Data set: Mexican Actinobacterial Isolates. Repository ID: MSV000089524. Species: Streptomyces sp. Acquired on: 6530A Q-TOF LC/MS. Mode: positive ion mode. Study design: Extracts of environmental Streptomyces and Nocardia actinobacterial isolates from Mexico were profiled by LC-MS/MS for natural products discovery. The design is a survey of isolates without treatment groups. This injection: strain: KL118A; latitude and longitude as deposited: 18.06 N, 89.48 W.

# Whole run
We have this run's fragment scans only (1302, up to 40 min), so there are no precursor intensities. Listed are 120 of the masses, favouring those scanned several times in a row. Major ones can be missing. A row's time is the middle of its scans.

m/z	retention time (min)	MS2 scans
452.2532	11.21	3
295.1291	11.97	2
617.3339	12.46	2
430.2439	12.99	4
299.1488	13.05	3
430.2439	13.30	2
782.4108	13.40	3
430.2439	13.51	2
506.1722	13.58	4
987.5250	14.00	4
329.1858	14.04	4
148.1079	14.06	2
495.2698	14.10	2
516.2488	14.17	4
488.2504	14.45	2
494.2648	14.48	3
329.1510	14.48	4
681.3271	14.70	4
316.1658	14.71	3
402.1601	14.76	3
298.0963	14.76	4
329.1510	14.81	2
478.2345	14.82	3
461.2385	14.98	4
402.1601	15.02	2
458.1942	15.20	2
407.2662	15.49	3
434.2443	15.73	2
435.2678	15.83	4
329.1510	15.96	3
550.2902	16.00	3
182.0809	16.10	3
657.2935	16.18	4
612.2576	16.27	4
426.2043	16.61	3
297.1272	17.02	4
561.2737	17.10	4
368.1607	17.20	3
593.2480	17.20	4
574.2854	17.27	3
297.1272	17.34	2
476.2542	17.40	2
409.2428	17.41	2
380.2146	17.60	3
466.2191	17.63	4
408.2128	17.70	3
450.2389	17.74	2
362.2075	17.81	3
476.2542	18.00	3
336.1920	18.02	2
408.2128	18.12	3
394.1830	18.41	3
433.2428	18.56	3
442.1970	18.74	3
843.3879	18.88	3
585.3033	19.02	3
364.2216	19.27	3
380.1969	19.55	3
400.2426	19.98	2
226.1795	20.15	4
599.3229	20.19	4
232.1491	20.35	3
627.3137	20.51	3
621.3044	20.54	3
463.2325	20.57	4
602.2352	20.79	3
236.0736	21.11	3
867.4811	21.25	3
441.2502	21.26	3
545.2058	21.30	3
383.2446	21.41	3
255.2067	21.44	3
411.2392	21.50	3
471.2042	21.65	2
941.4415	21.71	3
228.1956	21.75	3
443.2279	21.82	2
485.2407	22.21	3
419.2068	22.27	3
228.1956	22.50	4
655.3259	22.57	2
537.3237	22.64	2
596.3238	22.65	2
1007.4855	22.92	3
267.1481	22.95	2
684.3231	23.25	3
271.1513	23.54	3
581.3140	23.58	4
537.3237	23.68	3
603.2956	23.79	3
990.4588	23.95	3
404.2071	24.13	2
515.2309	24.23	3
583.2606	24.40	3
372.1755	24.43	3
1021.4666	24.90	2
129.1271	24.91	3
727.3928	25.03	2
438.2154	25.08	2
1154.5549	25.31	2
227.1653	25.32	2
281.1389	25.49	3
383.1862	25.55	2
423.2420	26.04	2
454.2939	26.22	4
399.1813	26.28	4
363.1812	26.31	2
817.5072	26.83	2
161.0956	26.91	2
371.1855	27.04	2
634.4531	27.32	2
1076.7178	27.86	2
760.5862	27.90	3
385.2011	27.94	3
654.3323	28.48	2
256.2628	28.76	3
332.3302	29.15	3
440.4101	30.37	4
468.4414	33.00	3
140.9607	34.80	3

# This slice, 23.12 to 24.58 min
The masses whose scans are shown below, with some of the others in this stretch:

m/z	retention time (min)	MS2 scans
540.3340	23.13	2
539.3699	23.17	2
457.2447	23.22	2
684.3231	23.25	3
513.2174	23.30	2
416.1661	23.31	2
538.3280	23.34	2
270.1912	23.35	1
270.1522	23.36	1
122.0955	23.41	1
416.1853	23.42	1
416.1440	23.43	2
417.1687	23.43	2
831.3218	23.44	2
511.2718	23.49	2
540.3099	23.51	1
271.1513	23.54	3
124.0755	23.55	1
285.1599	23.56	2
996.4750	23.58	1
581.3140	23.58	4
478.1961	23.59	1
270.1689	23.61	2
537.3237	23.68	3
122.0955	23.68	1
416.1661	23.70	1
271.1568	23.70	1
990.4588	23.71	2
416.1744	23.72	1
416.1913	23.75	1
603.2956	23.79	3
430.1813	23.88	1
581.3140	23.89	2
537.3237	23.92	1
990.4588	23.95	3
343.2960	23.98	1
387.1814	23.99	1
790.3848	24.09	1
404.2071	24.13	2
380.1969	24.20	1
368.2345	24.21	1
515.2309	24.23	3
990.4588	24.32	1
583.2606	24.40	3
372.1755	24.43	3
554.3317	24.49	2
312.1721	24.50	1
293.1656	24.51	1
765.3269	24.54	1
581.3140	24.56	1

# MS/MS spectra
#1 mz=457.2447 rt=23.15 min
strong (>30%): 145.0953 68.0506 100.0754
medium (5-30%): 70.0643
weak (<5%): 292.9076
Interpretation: Small ions: 70.0643 C4H8N+, 68.0506 C4H6N+. Candidate ion formulas, none certain: C24H33N4O5+ 0.09.

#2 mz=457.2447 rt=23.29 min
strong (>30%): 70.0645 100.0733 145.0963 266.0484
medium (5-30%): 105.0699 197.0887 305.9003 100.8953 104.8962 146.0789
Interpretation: Small ions: 146.0789 C6H12NO3+, 70.0645 C4H8N+.

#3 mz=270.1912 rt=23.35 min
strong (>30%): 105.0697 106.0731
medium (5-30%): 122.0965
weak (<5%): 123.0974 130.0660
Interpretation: Small ions: 122.0965 C8H12N+.

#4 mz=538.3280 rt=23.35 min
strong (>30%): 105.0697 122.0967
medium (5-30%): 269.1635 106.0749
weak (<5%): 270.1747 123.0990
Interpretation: Small ions: 122.0967 C8H12N+, 105.0697 C8H9+.

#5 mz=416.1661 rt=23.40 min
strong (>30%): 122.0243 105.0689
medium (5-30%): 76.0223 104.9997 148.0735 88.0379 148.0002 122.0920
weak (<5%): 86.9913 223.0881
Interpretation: Small ions: 88.0379 C3H6NO2+. Candidate ion formulas, none certain: C21H26N3O4S+ 0.19.

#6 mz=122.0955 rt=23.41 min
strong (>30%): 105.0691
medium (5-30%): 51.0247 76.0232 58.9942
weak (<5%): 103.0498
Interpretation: Precursor loses NH3 to 105.0691. Tentative composition C8H12N+.

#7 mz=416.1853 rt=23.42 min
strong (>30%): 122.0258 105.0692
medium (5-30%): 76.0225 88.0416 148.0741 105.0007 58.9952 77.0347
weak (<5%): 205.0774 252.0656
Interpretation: Candidate ion formulas, none certain: C18H30N3O6S+ 0.19.

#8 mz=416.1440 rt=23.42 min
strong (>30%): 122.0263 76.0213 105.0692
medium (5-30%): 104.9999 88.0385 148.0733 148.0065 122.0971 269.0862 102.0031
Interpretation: Small ions: 122.0971 C8H12N+, 88.0385 C3H6NO2+. Candidate ion formulas, none certain: C24H22N3O2S+ 0.14.

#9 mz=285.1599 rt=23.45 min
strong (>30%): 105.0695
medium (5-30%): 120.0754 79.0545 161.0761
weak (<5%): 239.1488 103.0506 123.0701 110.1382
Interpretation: Fragments: 105.0695 C8H9+, 79.0545 C6H7+. Likely formula C17H20N2O2 ([M+H]+, ion C17H21N2O2+).

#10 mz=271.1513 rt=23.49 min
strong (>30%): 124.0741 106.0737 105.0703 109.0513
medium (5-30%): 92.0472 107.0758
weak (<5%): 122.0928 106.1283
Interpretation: Not annotated.

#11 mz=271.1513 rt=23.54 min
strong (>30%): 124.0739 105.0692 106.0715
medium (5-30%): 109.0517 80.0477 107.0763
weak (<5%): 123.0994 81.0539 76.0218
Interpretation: No annotation.

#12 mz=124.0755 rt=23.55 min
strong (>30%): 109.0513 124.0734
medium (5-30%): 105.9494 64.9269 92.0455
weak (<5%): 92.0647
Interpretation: Tentatively o-Anisidine, COc1ccccc1N (C7H9NO, [M+H]+).
Possible structures for C7H9NO [M+H]+ (probability): o-Anisidine, COc1ccccc1N, p=0.51; 5-methoxy-2-methylidene-3H-pyridine, C=C1CC=C(OC)C=N1, p=0.07; 3-methoxycyclohexa-2,4-dien-1-imine, COC1=CC(=N)CC=C1, p=0.03; none of these, p=0.39

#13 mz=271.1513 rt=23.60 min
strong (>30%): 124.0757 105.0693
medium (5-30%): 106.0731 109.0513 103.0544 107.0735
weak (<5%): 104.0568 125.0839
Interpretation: Candidate ion formulas, none certain: C9H23N2O7+ 0.19.

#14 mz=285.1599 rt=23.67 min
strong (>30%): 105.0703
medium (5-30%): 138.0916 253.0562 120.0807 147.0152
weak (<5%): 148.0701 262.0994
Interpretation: Assigned product ions: 138.0916 C8H12NO+, 105.0703 C8H9+. Likely formula C17H20N2O2 ([M+H]+, ion C17H21N2O2+).

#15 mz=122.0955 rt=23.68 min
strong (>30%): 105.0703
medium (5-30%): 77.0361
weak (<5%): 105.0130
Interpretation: The ion is C8H12N+.

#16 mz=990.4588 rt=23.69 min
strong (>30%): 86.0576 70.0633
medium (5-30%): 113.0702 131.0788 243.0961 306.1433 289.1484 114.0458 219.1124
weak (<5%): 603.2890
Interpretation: Small ions: 131.0788 C5H11N2O2+, 86.0576 C4H8NO+, 70.0633 C4H8N+.

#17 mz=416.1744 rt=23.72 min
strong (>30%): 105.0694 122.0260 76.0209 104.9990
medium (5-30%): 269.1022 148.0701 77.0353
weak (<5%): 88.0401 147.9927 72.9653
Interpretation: No annotation.

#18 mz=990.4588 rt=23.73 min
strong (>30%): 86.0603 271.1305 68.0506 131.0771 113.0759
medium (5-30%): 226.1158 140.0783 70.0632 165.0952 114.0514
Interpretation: Small ions: 86.0603 C4H8NO+, 70.0632 C4H8N+, 68.0506 C4H6N+.

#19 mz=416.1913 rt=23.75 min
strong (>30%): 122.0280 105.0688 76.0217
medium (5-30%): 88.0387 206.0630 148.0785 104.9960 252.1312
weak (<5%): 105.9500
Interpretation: Small ions: 88.0387 C3H6NO2+. Candidate ion formulas, none certain: C23H30NO4S+ 0.12.

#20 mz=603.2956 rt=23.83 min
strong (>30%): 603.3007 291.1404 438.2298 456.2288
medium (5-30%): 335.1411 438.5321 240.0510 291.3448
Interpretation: Candidate ion formulas, none certain: C29H48O11P+ 0.08.

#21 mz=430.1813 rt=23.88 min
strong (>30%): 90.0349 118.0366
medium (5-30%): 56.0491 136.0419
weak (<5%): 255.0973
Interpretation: Small ions: 56.0491 C3H6N+. Candidate ion formulas, none certain: C22H28N3O4S+ 0.14.

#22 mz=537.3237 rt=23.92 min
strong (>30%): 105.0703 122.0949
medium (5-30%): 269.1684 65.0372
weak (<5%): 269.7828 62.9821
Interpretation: Likely formula C17H20N2O ([2M+H]+, ion C34H41N4O2+). Another ion of the same compound would help confirm this.

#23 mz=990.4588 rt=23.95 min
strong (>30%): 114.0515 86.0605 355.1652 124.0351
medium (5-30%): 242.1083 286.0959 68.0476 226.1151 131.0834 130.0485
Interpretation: Small ions: 86.0605 C4H8NO+.

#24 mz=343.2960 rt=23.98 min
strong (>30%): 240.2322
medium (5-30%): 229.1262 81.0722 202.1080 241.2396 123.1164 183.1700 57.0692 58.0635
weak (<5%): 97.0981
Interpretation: Fragment formulas: 240.2322 C15H30NO+, 123.1164 C9H15+, 58.0635 C3H8N+, 57.0692 C4H9+. The ion is C19H39N2O3+.

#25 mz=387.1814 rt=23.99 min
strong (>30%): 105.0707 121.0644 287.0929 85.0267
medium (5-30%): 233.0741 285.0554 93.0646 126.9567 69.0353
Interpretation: Tentative composition C22H27O6+. A better scan would help confirm this.

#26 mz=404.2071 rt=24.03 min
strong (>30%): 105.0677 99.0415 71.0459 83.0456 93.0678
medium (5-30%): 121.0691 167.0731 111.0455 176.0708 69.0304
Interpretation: Tentative composition C23H26N5O2+.

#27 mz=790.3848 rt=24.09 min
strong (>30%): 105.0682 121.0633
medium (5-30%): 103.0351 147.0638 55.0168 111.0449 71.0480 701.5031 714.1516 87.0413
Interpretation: Likely formula C22H26O6 ([2M+NH4]+, ion C44H56NO12+). Another ion of the same compound would help confirm this.

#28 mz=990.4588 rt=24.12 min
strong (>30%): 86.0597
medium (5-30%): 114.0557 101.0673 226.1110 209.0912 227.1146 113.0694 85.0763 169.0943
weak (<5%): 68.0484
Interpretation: Small ions: 114.0557 C5H8NO2+, 86.0597 C4H8NO+, 85.0763 C4H9N2+.

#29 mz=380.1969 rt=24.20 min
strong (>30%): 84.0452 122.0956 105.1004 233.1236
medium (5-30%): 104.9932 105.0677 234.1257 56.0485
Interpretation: Small ions: 105.1004 C4H13N2O+, 84.0452 C4H6NO+, 56.0485 C3H6N+.

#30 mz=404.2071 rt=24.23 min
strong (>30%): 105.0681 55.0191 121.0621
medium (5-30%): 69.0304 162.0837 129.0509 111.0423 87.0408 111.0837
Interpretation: Appears at about the same time as scan 27, and together they fit one molecule, C22H26O6, as [2M+NH4]+ there and [M+NH4]+ here. That would make the ion C22H30NO6+.
Possible structures for C22H26O6 [M+NH4]+ (probability): Cc1ccc(C2OC3COC(c4ccc(C)cc4)OC3C(C(O)CO)O2)cc1, p=0.44; Cc1ccc(C2OCC(C(O)C(O)C3COC(c4ccc(C)cc4)O3)O2)cc1, p=0.09; Cc1ccccc1C1OC2COC(c3ccccc3C)OC2C(C(O)CO)O1, p=0.04; Cc1ccc(C2OCC(C3OC(c4ccc(C)cc4)OC3C(O)CO)O2)cc1, p=0.03; none of these, p=0.40

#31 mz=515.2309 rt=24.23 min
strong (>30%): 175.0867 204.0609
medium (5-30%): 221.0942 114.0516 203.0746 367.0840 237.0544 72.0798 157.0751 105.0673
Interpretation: Small ions: 72.0798 C4H10N+.

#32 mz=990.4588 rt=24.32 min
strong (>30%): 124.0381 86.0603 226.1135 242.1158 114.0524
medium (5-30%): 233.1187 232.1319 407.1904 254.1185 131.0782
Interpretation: Small ions: 86.0603 C4H8NO+.

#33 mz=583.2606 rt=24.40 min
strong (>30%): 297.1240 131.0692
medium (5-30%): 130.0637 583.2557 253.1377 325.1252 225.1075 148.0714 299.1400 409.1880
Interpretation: Unassigned.

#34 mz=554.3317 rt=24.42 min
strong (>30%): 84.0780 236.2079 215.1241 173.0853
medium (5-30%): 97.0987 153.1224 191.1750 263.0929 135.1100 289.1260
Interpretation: Small ions: 135.1100 C5H15N2O2+, 97.0987 C7H13+.

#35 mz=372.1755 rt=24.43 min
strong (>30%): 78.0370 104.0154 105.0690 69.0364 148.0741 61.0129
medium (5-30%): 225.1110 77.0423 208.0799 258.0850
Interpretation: Candidate ion formulas, none certain: C20H26N3O2S+ 0.32.

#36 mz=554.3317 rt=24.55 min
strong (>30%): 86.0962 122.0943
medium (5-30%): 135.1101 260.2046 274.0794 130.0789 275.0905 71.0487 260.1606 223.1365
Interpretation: Small ions: 135.1101 C5H15N2O2+, 86.0962 C5H12N+.

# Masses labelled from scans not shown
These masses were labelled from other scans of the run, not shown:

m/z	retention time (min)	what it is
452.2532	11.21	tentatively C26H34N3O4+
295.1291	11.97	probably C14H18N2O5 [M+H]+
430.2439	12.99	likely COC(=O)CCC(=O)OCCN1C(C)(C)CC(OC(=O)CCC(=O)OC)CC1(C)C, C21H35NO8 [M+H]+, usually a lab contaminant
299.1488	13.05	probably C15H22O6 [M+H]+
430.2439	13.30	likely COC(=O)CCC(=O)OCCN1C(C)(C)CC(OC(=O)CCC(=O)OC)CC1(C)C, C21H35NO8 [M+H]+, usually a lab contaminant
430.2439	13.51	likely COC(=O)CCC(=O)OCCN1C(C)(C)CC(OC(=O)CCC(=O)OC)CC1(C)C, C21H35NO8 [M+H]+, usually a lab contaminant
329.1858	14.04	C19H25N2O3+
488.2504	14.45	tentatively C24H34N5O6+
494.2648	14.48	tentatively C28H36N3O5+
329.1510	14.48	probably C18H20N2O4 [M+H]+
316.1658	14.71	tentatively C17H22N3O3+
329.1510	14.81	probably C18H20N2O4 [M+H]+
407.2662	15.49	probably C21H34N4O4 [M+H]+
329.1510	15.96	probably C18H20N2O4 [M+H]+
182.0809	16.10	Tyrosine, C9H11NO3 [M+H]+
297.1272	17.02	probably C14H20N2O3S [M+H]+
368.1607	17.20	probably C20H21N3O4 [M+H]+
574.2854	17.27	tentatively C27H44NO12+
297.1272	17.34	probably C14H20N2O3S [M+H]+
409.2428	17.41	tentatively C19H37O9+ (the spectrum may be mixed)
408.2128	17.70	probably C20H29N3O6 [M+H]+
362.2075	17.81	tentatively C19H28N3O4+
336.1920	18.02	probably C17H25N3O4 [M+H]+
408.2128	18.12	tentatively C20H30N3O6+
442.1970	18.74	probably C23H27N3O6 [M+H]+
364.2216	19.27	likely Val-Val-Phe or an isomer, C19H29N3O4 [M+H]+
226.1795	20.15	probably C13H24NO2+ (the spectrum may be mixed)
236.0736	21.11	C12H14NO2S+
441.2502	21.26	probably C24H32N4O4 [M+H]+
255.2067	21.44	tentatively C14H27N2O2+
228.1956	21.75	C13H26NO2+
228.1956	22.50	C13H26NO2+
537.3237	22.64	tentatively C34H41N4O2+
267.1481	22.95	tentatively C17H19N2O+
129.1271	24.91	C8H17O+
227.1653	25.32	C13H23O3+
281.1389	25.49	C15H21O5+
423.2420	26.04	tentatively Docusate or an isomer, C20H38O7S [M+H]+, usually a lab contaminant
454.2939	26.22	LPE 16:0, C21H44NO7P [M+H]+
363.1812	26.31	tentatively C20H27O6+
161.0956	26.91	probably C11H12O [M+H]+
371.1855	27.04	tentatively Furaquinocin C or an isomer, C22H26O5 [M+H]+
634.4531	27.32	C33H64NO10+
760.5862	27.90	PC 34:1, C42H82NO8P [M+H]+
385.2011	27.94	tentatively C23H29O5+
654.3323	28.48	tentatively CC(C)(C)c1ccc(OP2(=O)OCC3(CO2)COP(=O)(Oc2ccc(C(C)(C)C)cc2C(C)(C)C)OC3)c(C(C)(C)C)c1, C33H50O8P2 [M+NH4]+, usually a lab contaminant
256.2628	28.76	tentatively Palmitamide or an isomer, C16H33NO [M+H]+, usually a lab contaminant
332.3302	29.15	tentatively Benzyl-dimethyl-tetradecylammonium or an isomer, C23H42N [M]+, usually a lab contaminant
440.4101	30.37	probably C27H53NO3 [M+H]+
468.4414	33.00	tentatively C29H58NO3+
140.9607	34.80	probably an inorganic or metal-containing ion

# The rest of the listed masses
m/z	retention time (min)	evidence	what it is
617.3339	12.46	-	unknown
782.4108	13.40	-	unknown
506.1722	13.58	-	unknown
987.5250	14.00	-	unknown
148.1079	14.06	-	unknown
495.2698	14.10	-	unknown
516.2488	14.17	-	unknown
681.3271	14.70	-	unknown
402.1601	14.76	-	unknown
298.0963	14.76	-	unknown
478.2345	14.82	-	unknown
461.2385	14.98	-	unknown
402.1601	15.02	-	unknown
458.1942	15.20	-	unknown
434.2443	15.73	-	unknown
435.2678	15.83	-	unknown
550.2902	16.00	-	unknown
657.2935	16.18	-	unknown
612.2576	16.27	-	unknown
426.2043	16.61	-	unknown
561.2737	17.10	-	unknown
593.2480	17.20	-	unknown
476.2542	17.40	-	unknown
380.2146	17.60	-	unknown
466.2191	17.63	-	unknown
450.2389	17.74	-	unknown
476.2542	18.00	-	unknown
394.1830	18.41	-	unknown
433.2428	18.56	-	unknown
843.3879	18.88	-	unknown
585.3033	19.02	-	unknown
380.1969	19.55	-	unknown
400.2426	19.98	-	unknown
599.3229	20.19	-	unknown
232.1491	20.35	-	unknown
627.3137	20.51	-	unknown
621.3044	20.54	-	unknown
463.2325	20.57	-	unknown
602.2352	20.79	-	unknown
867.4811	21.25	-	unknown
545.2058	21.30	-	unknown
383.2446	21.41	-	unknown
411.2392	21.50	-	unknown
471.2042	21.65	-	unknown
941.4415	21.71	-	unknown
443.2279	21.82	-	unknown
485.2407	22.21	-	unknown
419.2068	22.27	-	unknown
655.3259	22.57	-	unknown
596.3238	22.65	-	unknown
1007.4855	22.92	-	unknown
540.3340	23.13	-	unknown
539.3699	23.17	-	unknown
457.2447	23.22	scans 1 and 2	unknown
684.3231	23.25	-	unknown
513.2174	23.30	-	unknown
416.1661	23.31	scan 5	unknown
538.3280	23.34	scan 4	unknown
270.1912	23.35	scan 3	unknown
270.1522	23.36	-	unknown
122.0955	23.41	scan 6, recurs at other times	tentatively C8H12N+ (perhaps background, or a peak's tail)
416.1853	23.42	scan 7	unknown
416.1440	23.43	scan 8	unknown
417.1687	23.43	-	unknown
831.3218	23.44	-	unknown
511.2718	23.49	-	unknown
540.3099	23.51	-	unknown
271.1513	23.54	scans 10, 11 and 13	unknown
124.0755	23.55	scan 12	tentatively o-Anisidine, C7H9NO [M+H]+
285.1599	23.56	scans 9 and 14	probably C17H20N2O2 [M+H]+
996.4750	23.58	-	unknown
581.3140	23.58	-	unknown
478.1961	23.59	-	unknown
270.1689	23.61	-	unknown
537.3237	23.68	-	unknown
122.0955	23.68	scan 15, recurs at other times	C8H12N+ (perhaps background, or a peak's tail)
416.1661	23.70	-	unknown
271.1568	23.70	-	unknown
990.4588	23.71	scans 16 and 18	unknown
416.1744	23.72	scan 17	unknown
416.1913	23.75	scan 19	unknown
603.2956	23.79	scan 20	unknown
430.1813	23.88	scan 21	unknown
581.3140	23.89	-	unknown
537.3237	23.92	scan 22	probably C17H20N2O [2M+H]+
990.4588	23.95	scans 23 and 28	unknown
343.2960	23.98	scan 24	C19H39N2O3+
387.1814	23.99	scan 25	tentatively C22H27O6+
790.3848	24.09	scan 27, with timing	probably [2M+NH4]+ of the molecule that gives 404.2071 (C22H26O6)
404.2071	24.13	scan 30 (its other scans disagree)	probably C22H26O6 [M+NH4]+
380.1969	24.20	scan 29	unknown
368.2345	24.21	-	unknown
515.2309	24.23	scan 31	unknown
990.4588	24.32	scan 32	unknown
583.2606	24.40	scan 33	unknown
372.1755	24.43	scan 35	unknown
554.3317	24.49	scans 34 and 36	unknown
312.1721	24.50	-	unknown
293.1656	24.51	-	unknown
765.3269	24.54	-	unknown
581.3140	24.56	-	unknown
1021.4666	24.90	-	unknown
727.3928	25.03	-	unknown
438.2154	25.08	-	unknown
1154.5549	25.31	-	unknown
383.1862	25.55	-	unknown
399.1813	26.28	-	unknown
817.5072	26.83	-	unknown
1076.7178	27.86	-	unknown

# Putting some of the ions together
- At 24.13 min, 2 masses probably come from one molecule, C22H26O6: 404.2071 [M+NH4]+ and 790.3848 [2M+NH4]+.